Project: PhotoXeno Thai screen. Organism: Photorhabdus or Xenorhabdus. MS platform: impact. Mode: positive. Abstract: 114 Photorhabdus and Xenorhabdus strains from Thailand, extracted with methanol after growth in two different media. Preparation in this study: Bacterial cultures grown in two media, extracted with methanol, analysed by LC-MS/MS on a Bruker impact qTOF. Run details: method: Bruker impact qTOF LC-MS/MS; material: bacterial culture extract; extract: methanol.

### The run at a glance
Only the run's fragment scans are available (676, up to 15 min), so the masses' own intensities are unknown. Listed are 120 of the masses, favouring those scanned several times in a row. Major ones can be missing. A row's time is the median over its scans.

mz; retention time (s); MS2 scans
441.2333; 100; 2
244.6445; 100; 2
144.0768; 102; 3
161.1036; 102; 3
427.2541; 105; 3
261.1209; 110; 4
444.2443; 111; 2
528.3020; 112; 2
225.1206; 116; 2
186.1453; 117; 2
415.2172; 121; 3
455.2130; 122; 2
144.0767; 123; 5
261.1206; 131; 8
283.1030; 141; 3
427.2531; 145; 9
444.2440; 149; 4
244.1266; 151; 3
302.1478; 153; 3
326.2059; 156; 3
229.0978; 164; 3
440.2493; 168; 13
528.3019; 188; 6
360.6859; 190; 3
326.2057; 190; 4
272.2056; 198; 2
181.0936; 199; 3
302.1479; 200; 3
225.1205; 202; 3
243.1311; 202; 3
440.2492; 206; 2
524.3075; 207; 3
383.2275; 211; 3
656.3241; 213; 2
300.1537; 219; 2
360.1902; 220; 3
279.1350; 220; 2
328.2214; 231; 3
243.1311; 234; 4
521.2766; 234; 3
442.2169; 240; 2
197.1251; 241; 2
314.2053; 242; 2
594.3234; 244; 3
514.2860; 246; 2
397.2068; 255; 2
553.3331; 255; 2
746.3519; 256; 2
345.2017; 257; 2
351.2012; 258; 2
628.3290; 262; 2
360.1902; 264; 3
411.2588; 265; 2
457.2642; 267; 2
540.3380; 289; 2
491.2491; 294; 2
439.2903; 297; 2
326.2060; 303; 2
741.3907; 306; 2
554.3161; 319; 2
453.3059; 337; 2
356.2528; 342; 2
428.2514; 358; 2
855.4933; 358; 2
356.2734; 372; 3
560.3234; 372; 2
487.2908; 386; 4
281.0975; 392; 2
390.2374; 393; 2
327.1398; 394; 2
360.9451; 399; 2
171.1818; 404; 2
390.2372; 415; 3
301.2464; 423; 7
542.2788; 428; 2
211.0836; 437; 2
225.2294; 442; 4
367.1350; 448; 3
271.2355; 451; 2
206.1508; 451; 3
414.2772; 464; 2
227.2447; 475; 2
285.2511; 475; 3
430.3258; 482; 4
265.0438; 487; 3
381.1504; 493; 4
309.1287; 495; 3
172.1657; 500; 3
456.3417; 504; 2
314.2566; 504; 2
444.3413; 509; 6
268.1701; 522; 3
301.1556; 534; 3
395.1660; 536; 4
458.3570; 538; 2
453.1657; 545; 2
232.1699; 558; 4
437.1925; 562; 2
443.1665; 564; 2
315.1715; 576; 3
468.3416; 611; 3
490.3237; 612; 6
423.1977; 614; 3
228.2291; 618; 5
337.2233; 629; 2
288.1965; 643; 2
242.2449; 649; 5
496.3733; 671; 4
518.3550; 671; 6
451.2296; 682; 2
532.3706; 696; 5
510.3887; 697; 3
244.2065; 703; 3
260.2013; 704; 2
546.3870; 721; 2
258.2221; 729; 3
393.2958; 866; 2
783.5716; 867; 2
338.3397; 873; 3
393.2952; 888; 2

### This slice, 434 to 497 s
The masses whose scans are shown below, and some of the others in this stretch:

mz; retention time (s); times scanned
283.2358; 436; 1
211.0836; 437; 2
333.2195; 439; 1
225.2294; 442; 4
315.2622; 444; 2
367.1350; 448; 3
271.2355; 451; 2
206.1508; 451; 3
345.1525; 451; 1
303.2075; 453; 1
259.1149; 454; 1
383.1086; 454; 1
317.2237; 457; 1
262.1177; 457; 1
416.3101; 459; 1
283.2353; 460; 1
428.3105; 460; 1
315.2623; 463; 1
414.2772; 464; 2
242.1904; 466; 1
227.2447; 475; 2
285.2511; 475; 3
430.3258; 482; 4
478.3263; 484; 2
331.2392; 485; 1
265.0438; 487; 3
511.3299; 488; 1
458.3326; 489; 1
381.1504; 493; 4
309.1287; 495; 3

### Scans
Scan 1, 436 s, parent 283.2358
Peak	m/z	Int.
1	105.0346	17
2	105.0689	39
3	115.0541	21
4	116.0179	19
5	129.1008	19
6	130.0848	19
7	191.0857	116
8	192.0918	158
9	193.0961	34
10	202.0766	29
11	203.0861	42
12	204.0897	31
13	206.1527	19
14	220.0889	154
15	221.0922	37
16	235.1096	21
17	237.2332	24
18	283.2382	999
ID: Formula: undetermined. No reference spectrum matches.

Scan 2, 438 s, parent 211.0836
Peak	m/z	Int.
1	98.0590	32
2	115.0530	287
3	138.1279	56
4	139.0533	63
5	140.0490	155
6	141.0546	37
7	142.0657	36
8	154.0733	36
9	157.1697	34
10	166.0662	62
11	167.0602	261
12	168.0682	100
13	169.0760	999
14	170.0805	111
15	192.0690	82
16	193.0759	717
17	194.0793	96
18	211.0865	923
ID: 1-acetyl beta carboline, CC(=O)c1nccc2c1[nH]c1ccccc12; C13H10N2O, [M+H]+. No standard was run. Confidence 0.93. Class: Harmala alkaloids.
Chance of each structure for C13H10N2O [M+H]+: 1-acetyl beta carboline, CC(=O)c1nccc2c1[nH]c1ccccc12 0.93; something else 0.07
Peak formulas, by exact mass: 211.0865: C13H11N2O+ precursor; 193.0759: C13H9N2+ loss of H2O; 169.0760: C11H9N2+ loss of C2H2O; 167.0602: C11H7N2+ loss of C2H4O; 140.0490: C10H6N+ loss of C3H5NO; 139.0533: C11H7+ loss of C2H4N2O; 115.0530: C9H7+ loss of C4H4N2O

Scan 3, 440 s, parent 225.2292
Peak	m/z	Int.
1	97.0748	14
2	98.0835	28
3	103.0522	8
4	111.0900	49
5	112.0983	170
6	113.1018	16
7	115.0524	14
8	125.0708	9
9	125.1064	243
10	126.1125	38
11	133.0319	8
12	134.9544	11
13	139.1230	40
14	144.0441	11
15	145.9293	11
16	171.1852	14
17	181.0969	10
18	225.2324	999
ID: Candidate ion formulas, none certain: C14H29N2+, score 0.58. Top candidate: [M+H]+ of C14H28N2. If C14H29N2+: peaks explained: 171.1852 C10H23N2+, 139.1230 C8H15N2+, 125.1064 C7H13N2+, 111.0900 C6H11N2+, 97.0748 C5H9N2+. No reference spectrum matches.

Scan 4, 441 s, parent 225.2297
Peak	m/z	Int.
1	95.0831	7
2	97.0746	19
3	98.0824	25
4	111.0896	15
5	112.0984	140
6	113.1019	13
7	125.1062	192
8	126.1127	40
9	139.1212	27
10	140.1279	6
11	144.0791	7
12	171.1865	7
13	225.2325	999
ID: Candidate ion formulas, none certain: C14H29N2+, score 0.81. Top candidate: [M+H]+ of C14H28N2. If C14H29N2+: peaks explained: 139.1212 C8H15N2+, 125.1062 C7H13N2+, 111.0896 C6H11N2+, 97.0746 C5H9N2+. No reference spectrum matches.

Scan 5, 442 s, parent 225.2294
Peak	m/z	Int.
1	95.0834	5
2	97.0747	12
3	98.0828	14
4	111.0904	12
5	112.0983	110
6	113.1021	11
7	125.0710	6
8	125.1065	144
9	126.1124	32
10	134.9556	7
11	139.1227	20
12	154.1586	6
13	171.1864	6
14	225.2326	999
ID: Candidate ion formulas, none certain: C14H29N2+, score 0.64. Top candidate: [M+H]+ of C14H28N2. If C14H29N2+: fragments: 171.1864 C10H23N2+, 154.1586 C10H20N+, 139.1227 C8H15N2+, 125.1065 C7H13N2+, 111.0904 C6H11N2+, 97.0747 C5H9N2+. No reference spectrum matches.

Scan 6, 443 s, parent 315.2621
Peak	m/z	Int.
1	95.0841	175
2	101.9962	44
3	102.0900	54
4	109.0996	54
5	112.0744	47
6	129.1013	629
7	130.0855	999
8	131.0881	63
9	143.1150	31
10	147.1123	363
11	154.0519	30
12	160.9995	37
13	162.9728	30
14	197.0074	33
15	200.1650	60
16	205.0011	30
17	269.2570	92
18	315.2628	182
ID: C17H35N2O3+; most likely C17H34N2O3 as [M+H]+. No structure assigned. Confidence 0.94. Class: Carboxylic acids and derivatives.
Chance of each structure for C17H34N2O3 [M+H]+: Lys-C11:0, CCCCCCCCCCC(=O)NC(CCCCN)C(=O)O (in silico) 0.10; something else 0.90
Peak formulas, by exact mass: 315.2628: C17H35N2O3+ precursor; 269.2570: C16H33N2O+ loss of CH2O2; 200.1650: C11H22NO2+ loss of C6H13NO; 147.1123: C6H15N2O2+ loss of C11H20O; 130.0855: C6H12NO2+ loss of C11H23NO; 129.1013: C6H13N2O+ loss of C11H22O2; 112.0744: C6H10NO+; 109.0996: C8H13+; 102.0900: C5H12NO+; 95.0841: C7H11+

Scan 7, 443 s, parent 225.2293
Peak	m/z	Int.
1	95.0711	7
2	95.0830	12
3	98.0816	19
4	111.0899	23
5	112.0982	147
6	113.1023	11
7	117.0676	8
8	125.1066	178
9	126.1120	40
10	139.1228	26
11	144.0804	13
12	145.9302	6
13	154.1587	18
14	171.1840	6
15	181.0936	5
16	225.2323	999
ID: Candidate ion formulas, none certain: C14H29N2+, score 0.63. Top candidate: [M+H]+ of C14H28N2. If C14H29N2+: assigned ions: 154.1587 C10H20N+, 139.1228 C8H15N2+, 125.1066 C7H13N2+, 111.0899 C6H11N2+. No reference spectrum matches.

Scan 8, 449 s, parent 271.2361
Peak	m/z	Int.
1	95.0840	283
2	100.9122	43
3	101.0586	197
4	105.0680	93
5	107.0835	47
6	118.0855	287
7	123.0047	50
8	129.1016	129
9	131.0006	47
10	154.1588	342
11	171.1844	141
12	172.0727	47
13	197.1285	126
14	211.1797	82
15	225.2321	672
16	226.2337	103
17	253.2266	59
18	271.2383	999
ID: Tentative composition C15H31N2O2+. Confidence 0.63.
Peak formulas, by exact mass: 271.2383: C15H31N2O2+ precursor; 253.2266: C15H29N2O+ loss of H2O; 225.2321: C14H29N2+ loss of CH2O2; 211.1797: C12H23N2O+ loss of C3H8O; 171.1844: C10H23N2+ loss of C5H8O2; 154.1588: C10H20N+ loss of C5H11NO2; 129.1016: C6H13N2O+ loss of C9H18O; 118.0855: C5H12NO2+ loss of C10H19N; 107.0835: C8H11+; 105.0680: C8H9+; 101.0586: C5H9O2+ loss of C10H22N2; 95.0840: C7H11+ loss of C8H20N2O2

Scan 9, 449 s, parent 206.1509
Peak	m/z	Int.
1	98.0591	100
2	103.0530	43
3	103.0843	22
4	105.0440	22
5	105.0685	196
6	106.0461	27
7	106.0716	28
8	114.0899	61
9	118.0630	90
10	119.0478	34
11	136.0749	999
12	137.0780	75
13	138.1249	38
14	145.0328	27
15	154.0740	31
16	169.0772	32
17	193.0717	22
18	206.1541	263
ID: C13H20NO+; most likely C13H19NO as [M+H]+. No structure assigned. Confidence 0.72.
Peak formulas, by exact mass: 206.1541: C13H20NO+ precursor; 136.0749: C8H10NO+ loss of C5H10; 118.0630: C8H8N+ loss of C5H12O; 114.0899: C6H12NO+ loss of C7H8; 105.0685: C8H9+ loss of C5H11NO; 103.0530: C8H7+ loss of C5H13NO; 98.0591: C5H8NO+ loss of C8H12

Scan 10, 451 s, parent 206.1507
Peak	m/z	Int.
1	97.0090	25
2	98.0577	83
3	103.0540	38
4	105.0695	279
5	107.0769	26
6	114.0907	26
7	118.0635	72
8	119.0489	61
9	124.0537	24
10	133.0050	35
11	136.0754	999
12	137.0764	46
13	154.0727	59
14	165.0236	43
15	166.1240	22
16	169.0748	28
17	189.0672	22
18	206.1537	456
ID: C13H20NO+; most likely C13H19NO as [M+H]+. No structure assigned. Confidence 0.71.
Peak formulas, by exact mass: 206.1537: C13H20NO+ precursor; 136.0754: C8H10NO+ loss of C5H10; 119.0489: C8H7O+ loss of C5H13N; 118.0635: C8H8N+ loss of C5H12O; 105.0695: C8H9+ loss of C5H11NO; 98.0577: C5H8NO+ loss of C8H12

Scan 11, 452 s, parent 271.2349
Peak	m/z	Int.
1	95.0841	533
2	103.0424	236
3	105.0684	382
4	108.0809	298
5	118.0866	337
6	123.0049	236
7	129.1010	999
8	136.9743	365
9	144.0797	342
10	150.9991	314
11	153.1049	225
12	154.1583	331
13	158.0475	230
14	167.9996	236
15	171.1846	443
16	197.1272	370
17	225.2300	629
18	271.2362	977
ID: Precursor loses CH2O2 to 225.2300. Low-mass fragments fit 171.1846 C10H23N2+, 154.1583 C10H20N+. Candidate ion formulas, none certain: C15H31N2O2+, score 0.42. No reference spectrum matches.

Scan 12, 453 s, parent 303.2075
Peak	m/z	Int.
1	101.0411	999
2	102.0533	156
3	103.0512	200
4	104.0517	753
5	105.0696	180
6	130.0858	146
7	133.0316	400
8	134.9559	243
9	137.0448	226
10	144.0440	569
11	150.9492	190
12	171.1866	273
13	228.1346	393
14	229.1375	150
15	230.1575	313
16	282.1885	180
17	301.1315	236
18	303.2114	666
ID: Low-mass fragments fit 171.1866 C10H23N2+, 102.0533 C4H8NO2+. Formula: undetermined. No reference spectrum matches.

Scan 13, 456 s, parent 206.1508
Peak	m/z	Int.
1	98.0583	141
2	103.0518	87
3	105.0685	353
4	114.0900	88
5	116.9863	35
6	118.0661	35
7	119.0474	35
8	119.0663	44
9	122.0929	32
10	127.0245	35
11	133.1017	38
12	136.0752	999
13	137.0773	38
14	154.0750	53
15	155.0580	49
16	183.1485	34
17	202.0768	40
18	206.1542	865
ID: C13H20NO+; most likely C13H19NO as [M+H]+. No structure assigned. Confidence 0.71.
Peak formulas, by exact mass: 206.1542: C13H20NO+ precursor; 136.0752: C8H10NO+ loss of C5H10; 114.0900: C6H12NO+ loss of C7H8; 105.0685: C8H9+ loss of C5H11NO; 103.0518: C8H7+ loss of C5H13NO; 98.0583: C5H8NO+ loss of C8H12

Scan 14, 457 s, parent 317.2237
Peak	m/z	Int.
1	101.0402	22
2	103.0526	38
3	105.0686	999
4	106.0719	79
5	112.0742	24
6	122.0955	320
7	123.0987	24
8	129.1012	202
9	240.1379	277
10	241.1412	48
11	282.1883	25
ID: Candidate ion formulas, none certain: C16H33N2O2S+, score 0.13; C19H29N2O2+, score 0.09. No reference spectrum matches.

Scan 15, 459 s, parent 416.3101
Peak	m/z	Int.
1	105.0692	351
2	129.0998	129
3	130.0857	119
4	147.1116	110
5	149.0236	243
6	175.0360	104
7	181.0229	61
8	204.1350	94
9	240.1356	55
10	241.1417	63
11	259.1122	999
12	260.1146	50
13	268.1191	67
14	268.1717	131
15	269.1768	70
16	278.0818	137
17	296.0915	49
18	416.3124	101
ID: Tentative composition C21H42N3O5+. This scan alone may not settle the call. Much of the strong signal is not assigned to this ion.

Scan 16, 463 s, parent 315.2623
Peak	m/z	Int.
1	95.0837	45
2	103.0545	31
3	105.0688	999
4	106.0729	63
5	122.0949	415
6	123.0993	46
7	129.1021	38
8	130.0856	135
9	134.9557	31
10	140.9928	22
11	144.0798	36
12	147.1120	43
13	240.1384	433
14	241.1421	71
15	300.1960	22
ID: Tentative composition C17H35N2O3+. This scan alone may not settle the call. Confidence 0.69.
Peak formulas, by exact mass: 147.1120: C6H15N2O2+ loss of C11H20O; 130.0856: C6H12NO2+ loss of C11H23NO; 122.0949: C8H12N+; 105.0688: C8H9+; 95.0837: C7H11+

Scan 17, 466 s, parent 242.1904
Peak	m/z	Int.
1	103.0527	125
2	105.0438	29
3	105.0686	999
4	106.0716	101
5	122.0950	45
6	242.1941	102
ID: Tentative composition C17H24N+. Confidence 0.58.
Peak formulas, by exact mass: 122.0950: C8H12N+ loss of C9H12; 105.0686: C8H9+ loss of C9H15N; 103.0527: C8H7+ loss of C9H17N

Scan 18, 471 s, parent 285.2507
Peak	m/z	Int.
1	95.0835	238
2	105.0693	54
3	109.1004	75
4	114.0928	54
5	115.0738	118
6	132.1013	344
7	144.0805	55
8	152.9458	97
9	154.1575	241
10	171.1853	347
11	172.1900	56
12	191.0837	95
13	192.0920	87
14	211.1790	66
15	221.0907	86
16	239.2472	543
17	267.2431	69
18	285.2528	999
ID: Tentative composition C16H33N2O2+. Confidence 0.58.
Peak formulas, by exact mass: 285.2528: C16H33N2O2+ precursor; 267.2431: C16H31N2O+ loss of H2O; 239.2472: C15H31N2+ loss of CH2O2; 211.1790: C12H23N2O+ loss of C4H10O; 171.1853: C10H23N2+ loss of C6H10O2; 154.1575: C10H20N+ loss of C6H13NO2; 132.1013: C6H14NO2+ loss of C10H19N; 115.0738: C6H11O2+ loss of C10H22N2; 109.1004: C8H13+ loss of C8H20N2O2; 105.0693: C8H9+; 95.0835: C7H11+ loss of C9H22N2O2

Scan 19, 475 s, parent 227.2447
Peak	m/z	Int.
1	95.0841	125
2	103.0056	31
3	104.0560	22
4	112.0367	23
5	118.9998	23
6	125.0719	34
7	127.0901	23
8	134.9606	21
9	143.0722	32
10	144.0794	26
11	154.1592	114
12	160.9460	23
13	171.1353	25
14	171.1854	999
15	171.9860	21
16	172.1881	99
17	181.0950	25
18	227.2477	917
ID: Candidate ion formulas, none certain: C14H31N2+, score 0.11. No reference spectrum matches.

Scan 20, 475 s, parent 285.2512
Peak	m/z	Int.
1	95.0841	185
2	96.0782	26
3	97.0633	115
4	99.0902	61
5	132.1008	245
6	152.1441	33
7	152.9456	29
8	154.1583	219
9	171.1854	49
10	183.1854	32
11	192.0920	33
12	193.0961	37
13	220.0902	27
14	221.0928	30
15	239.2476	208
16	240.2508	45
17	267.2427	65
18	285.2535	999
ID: C16H33N2O2+; most likely C16H32N2O2 as [M+H]+. No structure assigned. Confidence 0.89.
Peak formulas, by exact mass: 285.2535: C16H33N2O2+ precursor; 267.2427: C16H31N2O+ loss of H2O; 239.2476: C15H31N2+ loss of CH2O2; 183.1854: C11H23N2+ loss of C5H10O2; 171.1854: C10H23N2+ loss of C6H10O2; 154.1583: C10H20N+ loss of C6H13NO2; 152.1441: C10H18N+ loss of C6H15NO2; 132.1008: C6H14NO2+ loss of C10H19N; 99.0902: C5H11N2+ loss of C11H22O2; 97.0633: C6H9O+ loss of C10H24N2O; 95.0841: C7H11+ loss of C9H22N2O2

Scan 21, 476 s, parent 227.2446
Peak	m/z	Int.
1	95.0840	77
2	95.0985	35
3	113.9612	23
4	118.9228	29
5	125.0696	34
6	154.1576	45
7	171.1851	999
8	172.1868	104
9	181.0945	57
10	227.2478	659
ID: Candidate ion formulas, none certain: C14H31N2+, score 0.08. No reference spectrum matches.

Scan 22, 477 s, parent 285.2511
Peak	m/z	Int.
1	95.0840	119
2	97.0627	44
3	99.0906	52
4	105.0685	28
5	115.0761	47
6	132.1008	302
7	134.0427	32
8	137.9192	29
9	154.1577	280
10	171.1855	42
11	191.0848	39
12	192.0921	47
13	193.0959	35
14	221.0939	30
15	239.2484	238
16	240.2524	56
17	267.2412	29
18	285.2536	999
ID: C16H33N2O2+; most likely C16H32N2O2 as [M+H]+. No structure assigned. Confidence 0.89.
Peak formulas, by exact mass: 285.2536: C16H33N2O2+ precursor; 267.2412: C16H31N2O+ loss of H2O; 239.2484: C15H31N2+ loss of CH2O2; 171.1855: C10H23N2+ loss of C6H10O2; 154.1577: C10H20N+ loss of C6H13NO2; 132.1008: C6H14NO2+ loss of C10H19N; 115.0761: C6H11O2+ loss of C10H22N2; 105.0685: C8H9+; 99.0906: C5H11N2+ loss of C11H22O2; 97.0627: C6H9O+ loss of C10H24N2O; 95.0840: C7H11+ loss of C9H22N2O2

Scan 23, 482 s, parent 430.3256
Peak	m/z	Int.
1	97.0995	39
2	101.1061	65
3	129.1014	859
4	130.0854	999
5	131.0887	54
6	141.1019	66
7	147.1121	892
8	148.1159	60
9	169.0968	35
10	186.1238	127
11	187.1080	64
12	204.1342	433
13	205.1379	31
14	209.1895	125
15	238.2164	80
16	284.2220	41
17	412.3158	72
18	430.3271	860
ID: C22H44N3O5+; most likely C22H43N3O5 as [M+H]+. No structure assigned. Confidence 1.00. Class: Polypeptides.
Chance of each structure for C22H43N3O5 [M+H]+: CCCCCCCCCCCC(O)CC(=O)NCC(=O)NC(CCCCN)C(=O)O (in silico) 0.22; something else 0.78
Peak formulas, by exact mass: 430.3271: C22H44N3O5+ precursor; 412.3158: C22H42N3O4+ loss of H2O; 284.2220: C16H30NO3+ loss of C6H14N2O2; 238.2164: C15H28NO+ loss of C7H16N2O4; 209.1895: C14H25O+; 204.1342: C8H18N3O3+; 187.1080: C8H15N2O3+; 186.1238: C8H16N3O2+; 147.1121: C6H15N2O2+; 141.1019: C7H13N2O+; 130.0854: C6H12NO2+; 129.1014: C6H13N2O+; 101.1061: C5H13N2+

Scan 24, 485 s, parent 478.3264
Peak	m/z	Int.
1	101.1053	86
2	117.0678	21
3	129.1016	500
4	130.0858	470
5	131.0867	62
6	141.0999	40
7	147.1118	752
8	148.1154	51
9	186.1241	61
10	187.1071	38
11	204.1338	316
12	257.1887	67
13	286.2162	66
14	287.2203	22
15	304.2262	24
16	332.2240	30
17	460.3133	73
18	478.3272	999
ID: Tentative composition C26H44N3O5+. Confidence 0.62. Class: Carboxylic acids and derivatives.
Peak formulas, by exact mass: 478.3272: C26H44N3O5+ precursor; 460.3133: C26H42N3O4+ loss of H2O; 286.2162: C19H28NO+ loss of C7H16N2O4; 257.1887: C18H25O+; 204.1338: C8H18N3O3+; 187.1071: C8H15N2O3+; 147.1118: C6H15N2O2+; 141.0999: C7H13N2O+; 130.0858: C6H12NO2+; 129.1016: C6H13N2O+; 101.1053: C5H13N2+

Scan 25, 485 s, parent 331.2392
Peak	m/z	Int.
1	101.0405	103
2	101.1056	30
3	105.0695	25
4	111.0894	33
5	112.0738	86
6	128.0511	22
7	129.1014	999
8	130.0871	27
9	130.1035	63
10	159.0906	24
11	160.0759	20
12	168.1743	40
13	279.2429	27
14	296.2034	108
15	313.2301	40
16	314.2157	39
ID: Precursor loses H2O + NH3 to 296.2034. Candidate ion formulas, none certain: C17H35N2O2S+, score 0.59; C20H31N2O2+, score 0.36. Top candidate: [M+H]+ of C17H34N2O2S. If C17H35N2O2S+: fragment formulas: 313.2301 C17H33N2OS+, 296.2034 C17H30NOS+, 168.1743 C11H22N+, 129.1014 C6H13N2O+, 112.0738 C6H10NO+, 101.0405 C5H9S+. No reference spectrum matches.

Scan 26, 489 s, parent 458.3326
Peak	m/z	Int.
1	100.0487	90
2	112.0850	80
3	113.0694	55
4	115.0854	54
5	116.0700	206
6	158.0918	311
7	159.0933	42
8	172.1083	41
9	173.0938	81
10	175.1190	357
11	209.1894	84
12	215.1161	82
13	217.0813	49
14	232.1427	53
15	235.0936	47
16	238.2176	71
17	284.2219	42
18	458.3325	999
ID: C22H44N5O5+; most likely C22H43N5O5 as [M+H]+. No structure assigned. Confidence 0.97. Class: Carboxylic acids and derivatives.
Chance of each structure for C22H43N5O5 [M+H]+: CCCCCCCCCCCC(O)CC(=O)NCC(=O)NC(CCCNC(=N)N)C(=O)O (in silico) 0.12; CCCCCCCCCCCC(O)CC(=O)NC(=N)NCC(=O)NC(CCCN)C(=O)O (in silico) 0.03; something else 0.85
Peak formulas, by exact mass: 458.3325: C22H44N5O5+ precursor; 284.2219: C16H30NO3+ loss of C6H14N4O2; 238.2176: C15H28NO+; 235.0936: C13H15O4+; 232.1427: C13H18N3O+; 217.0813: C8H13N2O5+; 215.1161: C13H15N2O+; 209.1894: C14H25O+; 175.1190: C6H15N4O2+; 158.0918: C6H12N3O2+; 116.0700: C5H10NO2+; 115.0854: C5H11N2O+; 113.0694: C5H9N2O+; 112.0850: C5H10N3+; 100.0487: C3H6N3O+

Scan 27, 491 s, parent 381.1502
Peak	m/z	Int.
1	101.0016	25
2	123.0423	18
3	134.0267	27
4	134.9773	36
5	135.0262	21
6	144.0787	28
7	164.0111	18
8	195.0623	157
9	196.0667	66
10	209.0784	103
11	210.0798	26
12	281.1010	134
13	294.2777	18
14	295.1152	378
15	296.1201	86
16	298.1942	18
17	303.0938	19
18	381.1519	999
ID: C17H26NaO8+; most likely C17H26O8 as [M+Na]+. No structure assigned. Confidence 0.93.
Chance of each structure for C17H26O8 [M+Na]+: CC1CCC(=O)OC(C)CC(=O)OC(C)CC(=O)OC(C)CC(=O)O1 (in silico) 0.15; CCC1CC(=O)OC(C)CC(=O)OC(C)CC(=O)OC(C)CC(=O)O1 (in silico) 0.05; something else 0.80
Peak formulas, by exact mass: 381.1519: C17H26NaO8+ precursor; 135.0262: C4H7O5+

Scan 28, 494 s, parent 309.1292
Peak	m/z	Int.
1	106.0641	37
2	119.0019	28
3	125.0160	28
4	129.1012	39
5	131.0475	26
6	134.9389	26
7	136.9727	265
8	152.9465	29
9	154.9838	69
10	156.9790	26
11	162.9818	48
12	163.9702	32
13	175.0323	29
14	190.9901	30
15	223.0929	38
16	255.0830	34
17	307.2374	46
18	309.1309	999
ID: Formula: undetermined. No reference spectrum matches.

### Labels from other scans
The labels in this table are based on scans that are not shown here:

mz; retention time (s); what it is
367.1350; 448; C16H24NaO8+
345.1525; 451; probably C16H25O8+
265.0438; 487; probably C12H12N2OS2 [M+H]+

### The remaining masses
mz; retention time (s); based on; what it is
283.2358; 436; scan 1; unassigned
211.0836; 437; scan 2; 1-acetyl beta carboline, C13H10N2O [M+H]+
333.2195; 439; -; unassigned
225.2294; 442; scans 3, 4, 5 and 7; unassigned
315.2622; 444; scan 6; probably C17H34N2O3 [M+H]+
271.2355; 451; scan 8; tentatively C15H31N2O2+
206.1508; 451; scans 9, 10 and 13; probably C13H19NO [M+H]+
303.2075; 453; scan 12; unassigned
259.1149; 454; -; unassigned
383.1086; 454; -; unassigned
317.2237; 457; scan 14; unassigned
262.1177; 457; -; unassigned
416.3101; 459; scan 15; tentatively C21H42N3O5+ (the spectrum may be mixed)
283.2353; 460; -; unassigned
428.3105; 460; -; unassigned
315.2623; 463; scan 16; tentatively C17H35N2O3+
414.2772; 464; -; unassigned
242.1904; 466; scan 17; tentatively C17H24N+
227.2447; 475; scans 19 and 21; unassigned
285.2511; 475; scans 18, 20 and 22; probably C16H32N2O2 [M+H]+
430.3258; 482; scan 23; probably C22H43N3O5 [M+H]+
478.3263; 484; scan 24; tentatively C26H44N3O5+
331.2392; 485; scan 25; unassigned
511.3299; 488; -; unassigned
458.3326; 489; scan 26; probably C22H43N5O5 [M+H]+
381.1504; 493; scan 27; probably C17H26O8 [M+Na]+
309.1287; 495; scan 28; unassigned